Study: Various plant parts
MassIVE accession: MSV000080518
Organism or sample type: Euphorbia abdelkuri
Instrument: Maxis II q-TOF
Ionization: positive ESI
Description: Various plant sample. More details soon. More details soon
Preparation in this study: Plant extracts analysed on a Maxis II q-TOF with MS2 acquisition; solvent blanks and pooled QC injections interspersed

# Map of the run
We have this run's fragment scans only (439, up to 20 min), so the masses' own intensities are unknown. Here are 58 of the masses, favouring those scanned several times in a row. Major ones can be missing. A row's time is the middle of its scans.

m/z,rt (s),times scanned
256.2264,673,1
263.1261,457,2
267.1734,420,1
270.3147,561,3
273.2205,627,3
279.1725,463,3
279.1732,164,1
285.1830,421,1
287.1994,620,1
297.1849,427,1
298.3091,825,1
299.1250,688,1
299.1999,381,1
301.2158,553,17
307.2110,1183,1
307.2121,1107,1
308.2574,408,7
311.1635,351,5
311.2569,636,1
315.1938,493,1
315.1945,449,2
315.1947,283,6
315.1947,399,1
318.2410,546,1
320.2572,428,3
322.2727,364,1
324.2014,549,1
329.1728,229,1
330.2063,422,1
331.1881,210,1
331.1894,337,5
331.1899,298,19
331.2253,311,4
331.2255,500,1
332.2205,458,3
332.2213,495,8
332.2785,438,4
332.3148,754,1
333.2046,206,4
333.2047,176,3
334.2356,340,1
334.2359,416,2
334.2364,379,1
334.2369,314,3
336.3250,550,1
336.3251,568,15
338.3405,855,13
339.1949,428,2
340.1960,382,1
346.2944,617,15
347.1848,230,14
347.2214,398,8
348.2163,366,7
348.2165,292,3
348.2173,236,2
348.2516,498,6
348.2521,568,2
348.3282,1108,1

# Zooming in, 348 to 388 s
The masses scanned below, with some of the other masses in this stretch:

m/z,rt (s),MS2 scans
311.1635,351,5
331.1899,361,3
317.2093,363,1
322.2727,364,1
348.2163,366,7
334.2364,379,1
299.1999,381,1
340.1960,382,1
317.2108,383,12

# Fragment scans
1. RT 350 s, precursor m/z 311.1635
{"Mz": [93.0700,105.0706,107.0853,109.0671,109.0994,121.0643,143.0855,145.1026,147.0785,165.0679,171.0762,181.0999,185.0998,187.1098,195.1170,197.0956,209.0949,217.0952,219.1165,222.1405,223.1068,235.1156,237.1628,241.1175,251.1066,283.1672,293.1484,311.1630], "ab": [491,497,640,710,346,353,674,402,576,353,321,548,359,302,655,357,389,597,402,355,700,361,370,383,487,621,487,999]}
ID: Ion formula C20H23O3+; adduct and structure open. A better scan would help confirm this.
Assigned peaks:
- 311.1630: C20H23O3+ (precursor)
- 283.1672: C19H23O2+
- 251.1066: C17H15O2+
- 237.1628: C18H21+
- 219.1165: C17H15+
- 209.0949: C15H13O+
- 197.0956: C14H13O+
- 195.1170: C15H15+
- 187.1098: C13H15O+
- 181.0999: C14H13+
- 165.0679: C13H9+
- 147.0785: C10H11O+
- 145.1026: C11H13+
- 143.0855: C11H11+
- 121.0643: C8H9O+
- 109.0994: C8H13+
- 107.0853: C8H11+
- 105.0706: C8H9+
- 93.0700: C7H9+

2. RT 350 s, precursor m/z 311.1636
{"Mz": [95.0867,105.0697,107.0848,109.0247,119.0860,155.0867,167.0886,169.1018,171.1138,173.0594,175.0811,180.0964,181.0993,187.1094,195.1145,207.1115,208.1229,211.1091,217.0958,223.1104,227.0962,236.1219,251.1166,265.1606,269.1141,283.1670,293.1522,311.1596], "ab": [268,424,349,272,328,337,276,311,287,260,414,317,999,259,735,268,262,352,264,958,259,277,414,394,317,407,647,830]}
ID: Ion formula C20H23O3+; adduct and structure open. A better scan would help confirm this.
Assigned peaks:
- 293.1522: C20H21O2+
- 283.1670: C19H23O2+
- 269.1141: C17H17O3+
- 265.1606: C19H21O+
- 223.1104: C16H15O+
- 211.1091: C15H15O+
- 195.1145: C15H15+
- 187.1094: C13H15O+
- 181.0993: C14H13+
- 173.0594: C11H9O2+
- 169.1018: C13H13+
- 155.0867: C12H11+
- 119.0860: C9H11+
- 107.0848: C8H11+
- 105.0697: C8H9+
- 95.0867: C7H11+

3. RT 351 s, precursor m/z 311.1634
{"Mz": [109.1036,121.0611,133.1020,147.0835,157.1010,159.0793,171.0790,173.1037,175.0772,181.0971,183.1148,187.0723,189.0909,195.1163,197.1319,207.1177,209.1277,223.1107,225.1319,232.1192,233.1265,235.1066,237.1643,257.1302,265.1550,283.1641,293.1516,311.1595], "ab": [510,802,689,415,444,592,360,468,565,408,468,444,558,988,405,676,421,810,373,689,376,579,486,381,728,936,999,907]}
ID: Tentative composition C20H23O3+.
Assigned peaks:
- 293.1516: C20H21O2+
- 265.1550: C19H21O+
- 257.1302: C20H17+
- 237.1643: C18H21+
- 223.1107: C16H15O+
- 207.1177: C16H15+
- 197.1319: C15H17+
- 195.1163: C15H15+
- 189.0909: C12H13O2+
- 183.1148: C14H15+
- 171.0790: C12H11O+
- 159.0793: C11H11O+
- 157.1010: C12H13+
- 133.1020: C10H13+

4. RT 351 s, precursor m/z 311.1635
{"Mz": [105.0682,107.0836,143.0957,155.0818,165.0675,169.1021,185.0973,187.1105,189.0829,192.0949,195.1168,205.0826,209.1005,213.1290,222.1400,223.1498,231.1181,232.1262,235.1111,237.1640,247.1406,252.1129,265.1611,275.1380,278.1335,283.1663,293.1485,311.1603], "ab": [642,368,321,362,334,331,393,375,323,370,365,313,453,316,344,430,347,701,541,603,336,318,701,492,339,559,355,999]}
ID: Ion formula C20H23O3+; adduct and structure open. A better scan would help confirm this.
Assigned peaks:
- 311.1603: C20H23O3+ (precursor)
- 283.1663: C19H23O2+
- 265.1611: C19H21O+
- 237.1640: C18H21+
- 235.1111: C17H15O+
- 231.1181: C18H15+
- 223.1498: C17H19+
- 213.1290: C15H17O+
- 195.1168: C15H15+
- 187.1105: C13H15O+
- 185.0973: C13H13O+
- 169.1021: C13H13+
- 107.0836: C8H11+
- 105.0682: C8H9+

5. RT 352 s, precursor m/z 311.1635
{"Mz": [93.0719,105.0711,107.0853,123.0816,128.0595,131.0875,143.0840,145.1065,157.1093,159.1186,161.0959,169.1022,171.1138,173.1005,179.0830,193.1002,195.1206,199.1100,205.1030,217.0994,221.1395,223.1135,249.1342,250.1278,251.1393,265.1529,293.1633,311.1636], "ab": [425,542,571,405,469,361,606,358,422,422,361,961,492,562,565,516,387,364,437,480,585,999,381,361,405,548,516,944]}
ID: Ion formula C20H23O3+; adduct and structure open. A better scan would help confirm this.
Assigned peaks:
- 311.1636: C20H23O3+ (precursor)
- 223.1135: C16H15O+
- 217.0994: C17H13+
- 205.1030: C16H13+
- 199.1100: C14H15O+
- 193.1002: C15H13+
- 179.0830: C14H11+
- 169.1022: C13H13+
- 161.0959: C11H13O+
- 143.0840: C11H11+
- 123.0816: C8H11O+
- 107.0853: C8H11+
- 105.0711: C8H9+

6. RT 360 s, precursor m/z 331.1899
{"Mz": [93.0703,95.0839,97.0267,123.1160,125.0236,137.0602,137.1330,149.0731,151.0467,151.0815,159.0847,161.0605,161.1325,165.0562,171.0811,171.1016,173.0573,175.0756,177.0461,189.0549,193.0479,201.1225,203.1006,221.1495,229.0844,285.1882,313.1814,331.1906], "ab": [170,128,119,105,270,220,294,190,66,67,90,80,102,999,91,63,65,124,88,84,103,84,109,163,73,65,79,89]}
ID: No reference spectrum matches. Formula: undetermined. Fragments with one fitting formula: 137.1330 C10H17+, 93.0703 C7H9+.

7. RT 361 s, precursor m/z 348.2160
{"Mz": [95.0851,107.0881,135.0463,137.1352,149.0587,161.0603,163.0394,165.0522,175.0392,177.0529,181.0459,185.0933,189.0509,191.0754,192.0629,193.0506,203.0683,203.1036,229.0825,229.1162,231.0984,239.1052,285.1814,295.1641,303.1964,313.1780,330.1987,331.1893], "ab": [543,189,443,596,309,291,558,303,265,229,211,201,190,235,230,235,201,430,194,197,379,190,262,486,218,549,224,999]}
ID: Tentative composition C20H30NO4+.
Assigned peaks:
- 331.1893: C20H27O4+
- 313.1780: C20H25O3+
- 303.1964: C19H27O3+
- 285.1814: C19H25O2+
- 231.0984: C14H15O3+
- 203.0683: C12H11O3+
- 193.0506: C10H9O4+
- 192.0629: C10H10NO3+
- 177.0529: C10H9O3+
- 175.0392: C10H7O3+
- 163.0394: C9H7O3+
- 161.0603: C10H9O2+
- 149.0587: C9H9O2+
- 95.0851: C7H11+

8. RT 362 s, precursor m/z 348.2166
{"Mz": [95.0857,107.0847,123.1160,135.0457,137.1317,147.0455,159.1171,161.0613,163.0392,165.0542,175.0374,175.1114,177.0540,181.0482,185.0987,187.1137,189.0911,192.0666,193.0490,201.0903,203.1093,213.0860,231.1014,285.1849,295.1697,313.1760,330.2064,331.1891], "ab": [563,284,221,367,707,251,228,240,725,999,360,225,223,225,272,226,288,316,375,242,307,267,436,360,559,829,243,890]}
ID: Tentative composition C20H30NO4+.
Assigned peaks:
- 331.1891: C20H27O4+
- 330.2064: C20H28NO3+
- 313.1760: C20H25O3+
- 295.1697: C20H23O2+
- 285.1849: C19H25O2+
- 231.1014: C14H15O3+
- 201.0903: C13H13O2+
- 193.0490: C10H9O4+
- 192.0666: C10H10NO3+
- 189.0911: C12H13O2+
- 181.0482: C9H9O4+
- 177.0540: C10H9O3+
- 175.1114: C12H15O+
- 175.0374: C10H7O3+
- 165.0542: C9H9O3+
- 163.0392: C9H7O3+
- 161.0613: C10H9O2+
- 159.1171: C12H15+
- 147.0455: C9H7O2+
- 137.1317: C10H17+
- 135.0457: C8H7O2+
- 123.1160: C9H15+
- 107.0847: C8H11+
- 95.0857: C7H11+

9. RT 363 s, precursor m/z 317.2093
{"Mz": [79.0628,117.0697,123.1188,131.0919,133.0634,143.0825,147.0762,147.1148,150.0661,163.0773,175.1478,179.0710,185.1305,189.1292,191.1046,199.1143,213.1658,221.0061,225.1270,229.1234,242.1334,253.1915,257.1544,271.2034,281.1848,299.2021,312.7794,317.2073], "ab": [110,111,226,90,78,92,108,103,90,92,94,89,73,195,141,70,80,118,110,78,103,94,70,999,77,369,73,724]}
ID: Likely formula C20H28O3 ([M+H]+, ion C20H29O3+).
Assigned peaks:
- 317.2073: C20H29O3+ (precursor)
- 299.2021: C20H27O2+
- 271.2034: C19H27O+
- 257.1544: C17H21O2+
- 229.1234: C15H17O2+
- 213.1658: C16H21+
- 191.1046: C12H15O2+
- 189.1292: C13H17O+
- 185.1305: C14H17+
- 179.0710: C10H11O3+
- 175.1478: C13H19+
- 147.1148: C11H15+
- 133.0634: C9H9O+
- 117.0697: C9H9+

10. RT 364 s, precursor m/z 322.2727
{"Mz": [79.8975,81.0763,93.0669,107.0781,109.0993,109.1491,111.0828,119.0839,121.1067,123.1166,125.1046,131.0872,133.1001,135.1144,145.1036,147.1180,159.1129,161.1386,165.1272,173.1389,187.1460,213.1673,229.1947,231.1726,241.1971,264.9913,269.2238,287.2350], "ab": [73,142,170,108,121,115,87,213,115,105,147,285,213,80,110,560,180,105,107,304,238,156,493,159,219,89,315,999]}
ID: Ion formula C20H36NO2+; adduct and structure open.
Assigned peaks:
- 287.2350: C20H31O+
- 269.2238: C20H29+
- 241.1971: C18H25+
- 229.1947: C17H25+
- 165.1272: C11H17O+
- 147.1180: C11H15+
- 133.1001: C10H13+
- 131.0872: C10H11+
- 123.1166: C9H15+
- 119.0839: C9H11+
- 109.0993: C8H13+

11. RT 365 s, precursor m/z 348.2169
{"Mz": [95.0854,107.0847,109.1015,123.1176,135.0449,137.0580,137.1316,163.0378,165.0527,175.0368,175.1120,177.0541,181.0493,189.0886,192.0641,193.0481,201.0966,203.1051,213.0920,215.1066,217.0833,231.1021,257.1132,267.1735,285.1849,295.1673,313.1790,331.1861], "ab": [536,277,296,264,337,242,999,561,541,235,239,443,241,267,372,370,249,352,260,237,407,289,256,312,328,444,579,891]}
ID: Tentative composition C20H30NO4+.
Assigned peaks:
- 331.1861: C20H27O4+
- 313.1790: C20H25O3+
- 295.1673: C20H23O2+
- 285.1849: C19H25O2+
- 267.1735: C19H23O+
- 231.1021: C14H15O3+
- 217.0833: C13H13O3+
- 215.1066: C14H15O2+
- 203.1051: C13H15O2+
- 193.0481: C10H9O4+
- 192.0641: C10H10NO3+
- 189.0886: C12H13O2+
- 181.0493: C9H9O4+
- 177.0541: C10H9O3+
- 175.1120: C12H15O+
- 175.0368: C10H7O3+
- 165.0527: C9H9O3+
- 163.0378: C9H7O3+
- 137.1316: C10H17+
- 137.0580: C8H9O2+
- 135.0449: C8H7O2+
- 123.1176: C9H15+
- 109.1015: C8H13+
- 107.0847: C8H11+
- 95.0854: C7H11+

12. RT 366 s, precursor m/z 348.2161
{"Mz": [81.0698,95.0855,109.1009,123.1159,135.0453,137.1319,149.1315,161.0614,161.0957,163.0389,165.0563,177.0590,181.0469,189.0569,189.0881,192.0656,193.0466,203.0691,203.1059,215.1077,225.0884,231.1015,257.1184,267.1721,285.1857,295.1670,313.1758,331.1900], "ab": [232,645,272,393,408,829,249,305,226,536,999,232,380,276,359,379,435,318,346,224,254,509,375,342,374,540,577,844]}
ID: Tentative composition C20H30NO4+.
Assigned peaks:
- 331.1900: C20H27O4+
- 313.1758: C20H25O3+
- 295.1670: C20H23O2+
- 285.1857: C19H25O2+
- 267.1721: C19H23O+
- 231.1015: C14H15O3+
- 215.1077: C14H15O2+
- 203.1059: C13H15O2+
- 203.0691: C12H11O3+
- 192.0656: C10H10NO3+
- 163.0389: C9H7O3+
- 161.0957: C11H13O+
- 149.1315: C11H17+
- 137.1319: C10H17+
- 135.0453: C8H7O2+
- 123.1159: C9H15+
- 109.1009: C8H13+
- 95.0855: C7H11+
- 81.0698: C6H9+

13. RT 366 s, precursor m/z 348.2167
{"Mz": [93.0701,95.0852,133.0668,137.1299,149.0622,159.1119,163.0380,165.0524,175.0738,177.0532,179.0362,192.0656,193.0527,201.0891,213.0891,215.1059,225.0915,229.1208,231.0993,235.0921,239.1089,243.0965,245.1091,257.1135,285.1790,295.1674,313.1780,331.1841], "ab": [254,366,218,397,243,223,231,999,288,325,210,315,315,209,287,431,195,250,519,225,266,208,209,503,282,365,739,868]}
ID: Tentative composition C20H30NO4+. A better scan would help confirm this.
Assigned peaks:
- 313.1780: C20H25O3+
- 295.1674: C20H23O2+
- 231.0993: C14H15O3+
- 229.1208: C15H17O2+
- 215.1059: C14H15O2+
- 201.0891: C13H13O2+
- 192.0656: C10H10NO3+
- 177.0532: C10H9O3+
- 175.0738: C11H11O2+
- 165.0524: C9H9O3+
- 163.0380: C9H7O3+
- 95.0852: C7H11+
- 93.0701: C7H9+

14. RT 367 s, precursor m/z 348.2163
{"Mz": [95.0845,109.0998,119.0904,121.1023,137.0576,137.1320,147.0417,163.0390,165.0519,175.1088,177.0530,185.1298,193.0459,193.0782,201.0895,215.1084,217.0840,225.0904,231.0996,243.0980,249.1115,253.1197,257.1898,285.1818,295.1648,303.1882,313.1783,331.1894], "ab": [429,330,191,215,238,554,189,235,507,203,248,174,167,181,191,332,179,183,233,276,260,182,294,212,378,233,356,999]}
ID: Tentative composition C20H30NO4+.
Assigned peaks:
- 331.1894: C20H27O4+
- 313.1783: C20H25O3+
- 285.1818: C19H25O2+
- 257.1898: C18H25O+
- 253.1197: C17H17O2+
- 249.1115: C14H17O4+
- 231.0996: C14H15O3+
- 217.0840: C13H13O3+
- 215.1084: C14H15O2+
- 201.0895: C13H13O2+
- 177.0530: C10H9O3+
- 163.0390: C9H7O3+
- 137.1320: C10H17+
- 137.0576: C8H9O2+
- 121.1023: C9H13+
- 109.0998: C8H13+
- 95.0845: C7H11+

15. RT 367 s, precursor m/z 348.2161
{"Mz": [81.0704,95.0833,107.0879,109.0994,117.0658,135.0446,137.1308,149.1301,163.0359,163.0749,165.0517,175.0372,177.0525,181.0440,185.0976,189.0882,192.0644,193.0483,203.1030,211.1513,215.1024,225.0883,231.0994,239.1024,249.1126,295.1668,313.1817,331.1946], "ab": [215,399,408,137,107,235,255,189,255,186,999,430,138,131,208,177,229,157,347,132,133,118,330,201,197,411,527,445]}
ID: Tentative composition C20H30NO4+. A better scan would help confirm this.

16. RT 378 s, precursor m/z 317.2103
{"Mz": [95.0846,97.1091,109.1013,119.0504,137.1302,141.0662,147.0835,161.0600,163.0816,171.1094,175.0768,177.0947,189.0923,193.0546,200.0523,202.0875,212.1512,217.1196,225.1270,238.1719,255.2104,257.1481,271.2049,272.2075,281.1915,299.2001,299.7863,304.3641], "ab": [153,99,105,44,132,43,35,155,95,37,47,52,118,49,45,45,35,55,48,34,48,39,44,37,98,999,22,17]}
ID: Likely formula C20H28O3 ([M+H]+, ion C20H29O3+).
Assigned peaks:
- 299.2001: C20H27O2+
- 281.1915: C20H25O+
- 271.2049: C19H27O+
- 255.2104: C19H27+
- 217.1196: C14H17O2+
- 189.0923: C12H13O2+
- 175.0768: C11H11O2+
- 161.0600: C10H9O2+
- 119.0504: C8H7O+
- 109.1013: C8H13+
- 95.0846: C7H11+

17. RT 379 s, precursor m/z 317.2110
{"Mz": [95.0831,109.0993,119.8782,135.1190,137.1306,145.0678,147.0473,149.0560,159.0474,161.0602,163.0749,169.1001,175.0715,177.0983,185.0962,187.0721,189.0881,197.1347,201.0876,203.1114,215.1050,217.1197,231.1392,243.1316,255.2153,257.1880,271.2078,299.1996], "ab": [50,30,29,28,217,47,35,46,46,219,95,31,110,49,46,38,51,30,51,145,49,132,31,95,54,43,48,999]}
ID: Likely formula C20H28O3 ([M+H]+, ion C20H29O3+).
Assigned peaks:
- 299.1996: C20H27O2+
- 271.2078: C19H27O+
- 257.1880: C18H25O+
- 217.1197: C14H17O2+
- 215.1050: C14H15O2+
- 185.0962: C13H13O+
- 163.0749: C10H11O2+
- 161.0602: C10H9O2+
- 137.1306: C10H17+

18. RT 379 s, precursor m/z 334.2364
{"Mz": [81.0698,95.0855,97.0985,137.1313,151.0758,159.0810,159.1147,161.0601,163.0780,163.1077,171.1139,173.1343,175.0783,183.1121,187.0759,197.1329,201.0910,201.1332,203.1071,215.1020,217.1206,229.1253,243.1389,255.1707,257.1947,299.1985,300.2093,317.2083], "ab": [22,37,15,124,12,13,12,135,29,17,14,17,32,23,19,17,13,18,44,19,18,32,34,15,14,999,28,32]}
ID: Likely formula C20H28O3 ([M+NH4]+, ion C20H32NO3+).
Assigned peaks:
- 299.1985: C20H27O2+
- 203.1071: C13H15O2+
- 161.0601: C10H9O2+
- 137.1313: C10H17+

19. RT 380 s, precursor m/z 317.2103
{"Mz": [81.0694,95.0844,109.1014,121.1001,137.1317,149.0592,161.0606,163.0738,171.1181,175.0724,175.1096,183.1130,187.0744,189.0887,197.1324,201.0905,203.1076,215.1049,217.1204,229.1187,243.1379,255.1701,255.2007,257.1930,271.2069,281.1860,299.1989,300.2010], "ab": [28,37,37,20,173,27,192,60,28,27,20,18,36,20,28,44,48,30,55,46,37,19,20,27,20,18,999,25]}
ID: Likely formula C20H28O3 ([M+H]+, ion C20H29O3+).
Ranked candidates for C20H28O3 [M+H]+:
- CC1=C2C=C3CCC4C(C)(C)CCCC4(C)C3CC2(O)OC1=O, p=0.08
- CC1C2=CC(=O)OC2=CC2C1CC(O)C1C(C)(C)CCCC21C, p=0.05
- CC1(C)CCCC2(C)C3C=C4OC(=O)C=C4C(C)(O)C3CCC12, p=0.05
- not listed, p=0.82
Assigned peaks:
- 299.1989: C20H27O2+
- 217.1204: C14H17O2+
- 203.1076: C13H15O2+
- 201.0905: C13H13O2+
- 163.0738: C10H11O2+
- 161.0606: C10H9O2+
- 137.1317: C10H17+

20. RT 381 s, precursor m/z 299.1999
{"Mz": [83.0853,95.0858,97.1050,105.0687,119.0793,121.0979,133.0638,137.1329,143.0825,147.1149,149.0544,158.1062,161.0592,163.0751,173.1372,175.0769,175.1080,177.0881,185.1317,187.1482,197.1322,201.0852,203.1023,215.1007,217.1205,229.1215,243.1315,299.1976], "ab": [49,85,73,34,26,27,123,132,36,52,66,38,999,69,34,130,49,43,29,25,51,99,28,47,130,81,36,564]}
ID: Elutes with scan 18, and the two masses fit one molecule, C20H28O3, as [M+NH4]+ there and [M+H-H2O]+ here. That would make the ion C20H27O2+.
Assigned peaks:
- 299.1976: C20H27O2+ (precursor)
- 229.1215: C15H17O2+
- 217.1205: C14H17O2+
- 197.1322: C15H17+
- 175.0769: C11H11O2+
- 163.0751: C10H11O2+
- 161.0592: C10H9O2+
- 147.1149: C11H15+
- 137.1329: C10H17+
- 133.0638: C9H9O+
- 95.0858: C7H11+
- 83.0853: C6H11+

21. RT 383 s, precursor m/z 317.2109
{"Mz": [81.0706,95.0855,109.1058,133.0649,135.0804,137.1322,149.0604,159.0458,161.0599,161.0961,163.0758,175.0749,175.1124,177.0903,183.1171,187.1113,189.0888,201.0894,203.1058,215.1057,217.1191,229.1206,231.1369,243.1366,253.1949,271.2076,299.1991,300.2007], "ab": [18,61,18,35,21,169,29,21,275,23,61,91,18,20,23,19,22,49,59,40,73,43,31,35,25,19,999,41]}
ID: Likely formula C20H28O3 ([M+H]+, ion C20H29O3+).
Ranked candidates for C20H28O3 [M+H]+:
- CC1=C2C=C3CCC4C(C)(C)CCCC4(C)C3CC2(O)OC1=O, p=0.08
- CC1C2=CC(=O)OC2=CC2C1CC(O)C1C(C)(C)CCCC21C, p=0.05
- CC1(C)CCCC2(C)C3C=C4OC(=O)C=C4C(C)(O)C3CCC12, p=0.04
- not listed, p=0.83
Assigned peaks:
- 299.1991: C20H27O2+
- 229.1206: C15H17O2+
- 203.1058: C13H15O2+
- 201.0894: C13H13O2+
- 175.0749: C11H11O2+
- 163.0758: C10H11O2+
- 161.0599: C10H9O2+
- 137.1322: C10H17+
- 95.0855: C7H11+

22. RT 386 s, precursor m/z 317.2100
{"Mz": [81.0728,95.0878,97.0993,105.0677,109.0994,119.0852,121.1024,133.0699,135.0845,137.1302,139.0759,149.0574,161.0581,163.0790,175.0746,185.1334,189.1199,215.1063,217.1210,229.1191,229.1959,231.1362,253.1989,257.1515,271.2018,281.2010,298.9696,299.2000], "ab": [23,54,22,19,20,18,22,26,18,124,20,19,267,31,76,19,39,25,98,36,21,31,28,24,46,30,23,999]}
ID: Likely formula C20H28O3 ([M+H]+, ion C20H29O3+).
Assigned peaks:
- 299.2000: C20H27O2+
- 217.1210: C14H17O2+
- 175.0746: C11H11O2+
- 161.0581: C10H9O2+

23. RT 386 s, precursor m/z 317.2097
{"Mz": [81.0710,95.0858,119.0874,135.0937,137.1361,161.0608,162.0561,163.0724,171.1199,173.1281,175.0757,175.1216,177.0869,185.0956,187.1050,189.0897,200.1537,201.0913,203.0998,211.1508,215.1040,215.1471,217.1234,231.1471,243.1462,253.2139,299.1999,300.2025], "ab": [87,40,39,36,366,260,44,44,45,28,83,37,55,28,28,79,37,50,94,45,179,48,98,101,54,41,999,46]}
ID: Likely formula C20H28O3 ([M+H]+, ion C20H29O3+).
Assigned peaks:
- 299.1999: C20H27O2+
- 217.1234: C14H17O2+
- 215.1040: C14H15O2+
- 201.0913: C13H13O2+
- 189.0897: C12H13O2+
- 175.0757: C11H11O2+
- 161.0608: C10H9O2+
- 81.0710: C6H9+

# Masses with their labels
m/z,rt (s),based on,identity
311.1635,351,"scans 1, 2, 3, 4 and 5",probably C20H23O3+
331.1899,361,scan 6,unassigned
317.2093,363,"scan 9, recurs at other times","probably C20H28O3 [M+H]+ (perhaps background, or a peak's tail)"
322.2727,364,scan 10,C20H36NO2+
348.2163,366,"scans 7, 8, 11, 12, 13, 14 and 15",tentatively C20H30NO4+
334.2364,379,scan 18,probably C20H28O3 [M+NH4]+
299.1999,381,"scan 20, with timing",probably [M+H-H2O]+ of the molecule that gives 334.2364 (C20H28O3)
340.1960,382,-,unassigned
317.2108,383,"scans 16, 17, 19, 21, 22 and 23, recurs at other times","probably C20H28O3 [M+H]+ (perhaps background, or a peak's tail)"

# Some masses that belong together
- At 379 s, 2 masses probably come from one molecule, C20H28O3: 334.2364 [M+NH4]+ and 299.1999 [M+H-H2O]+.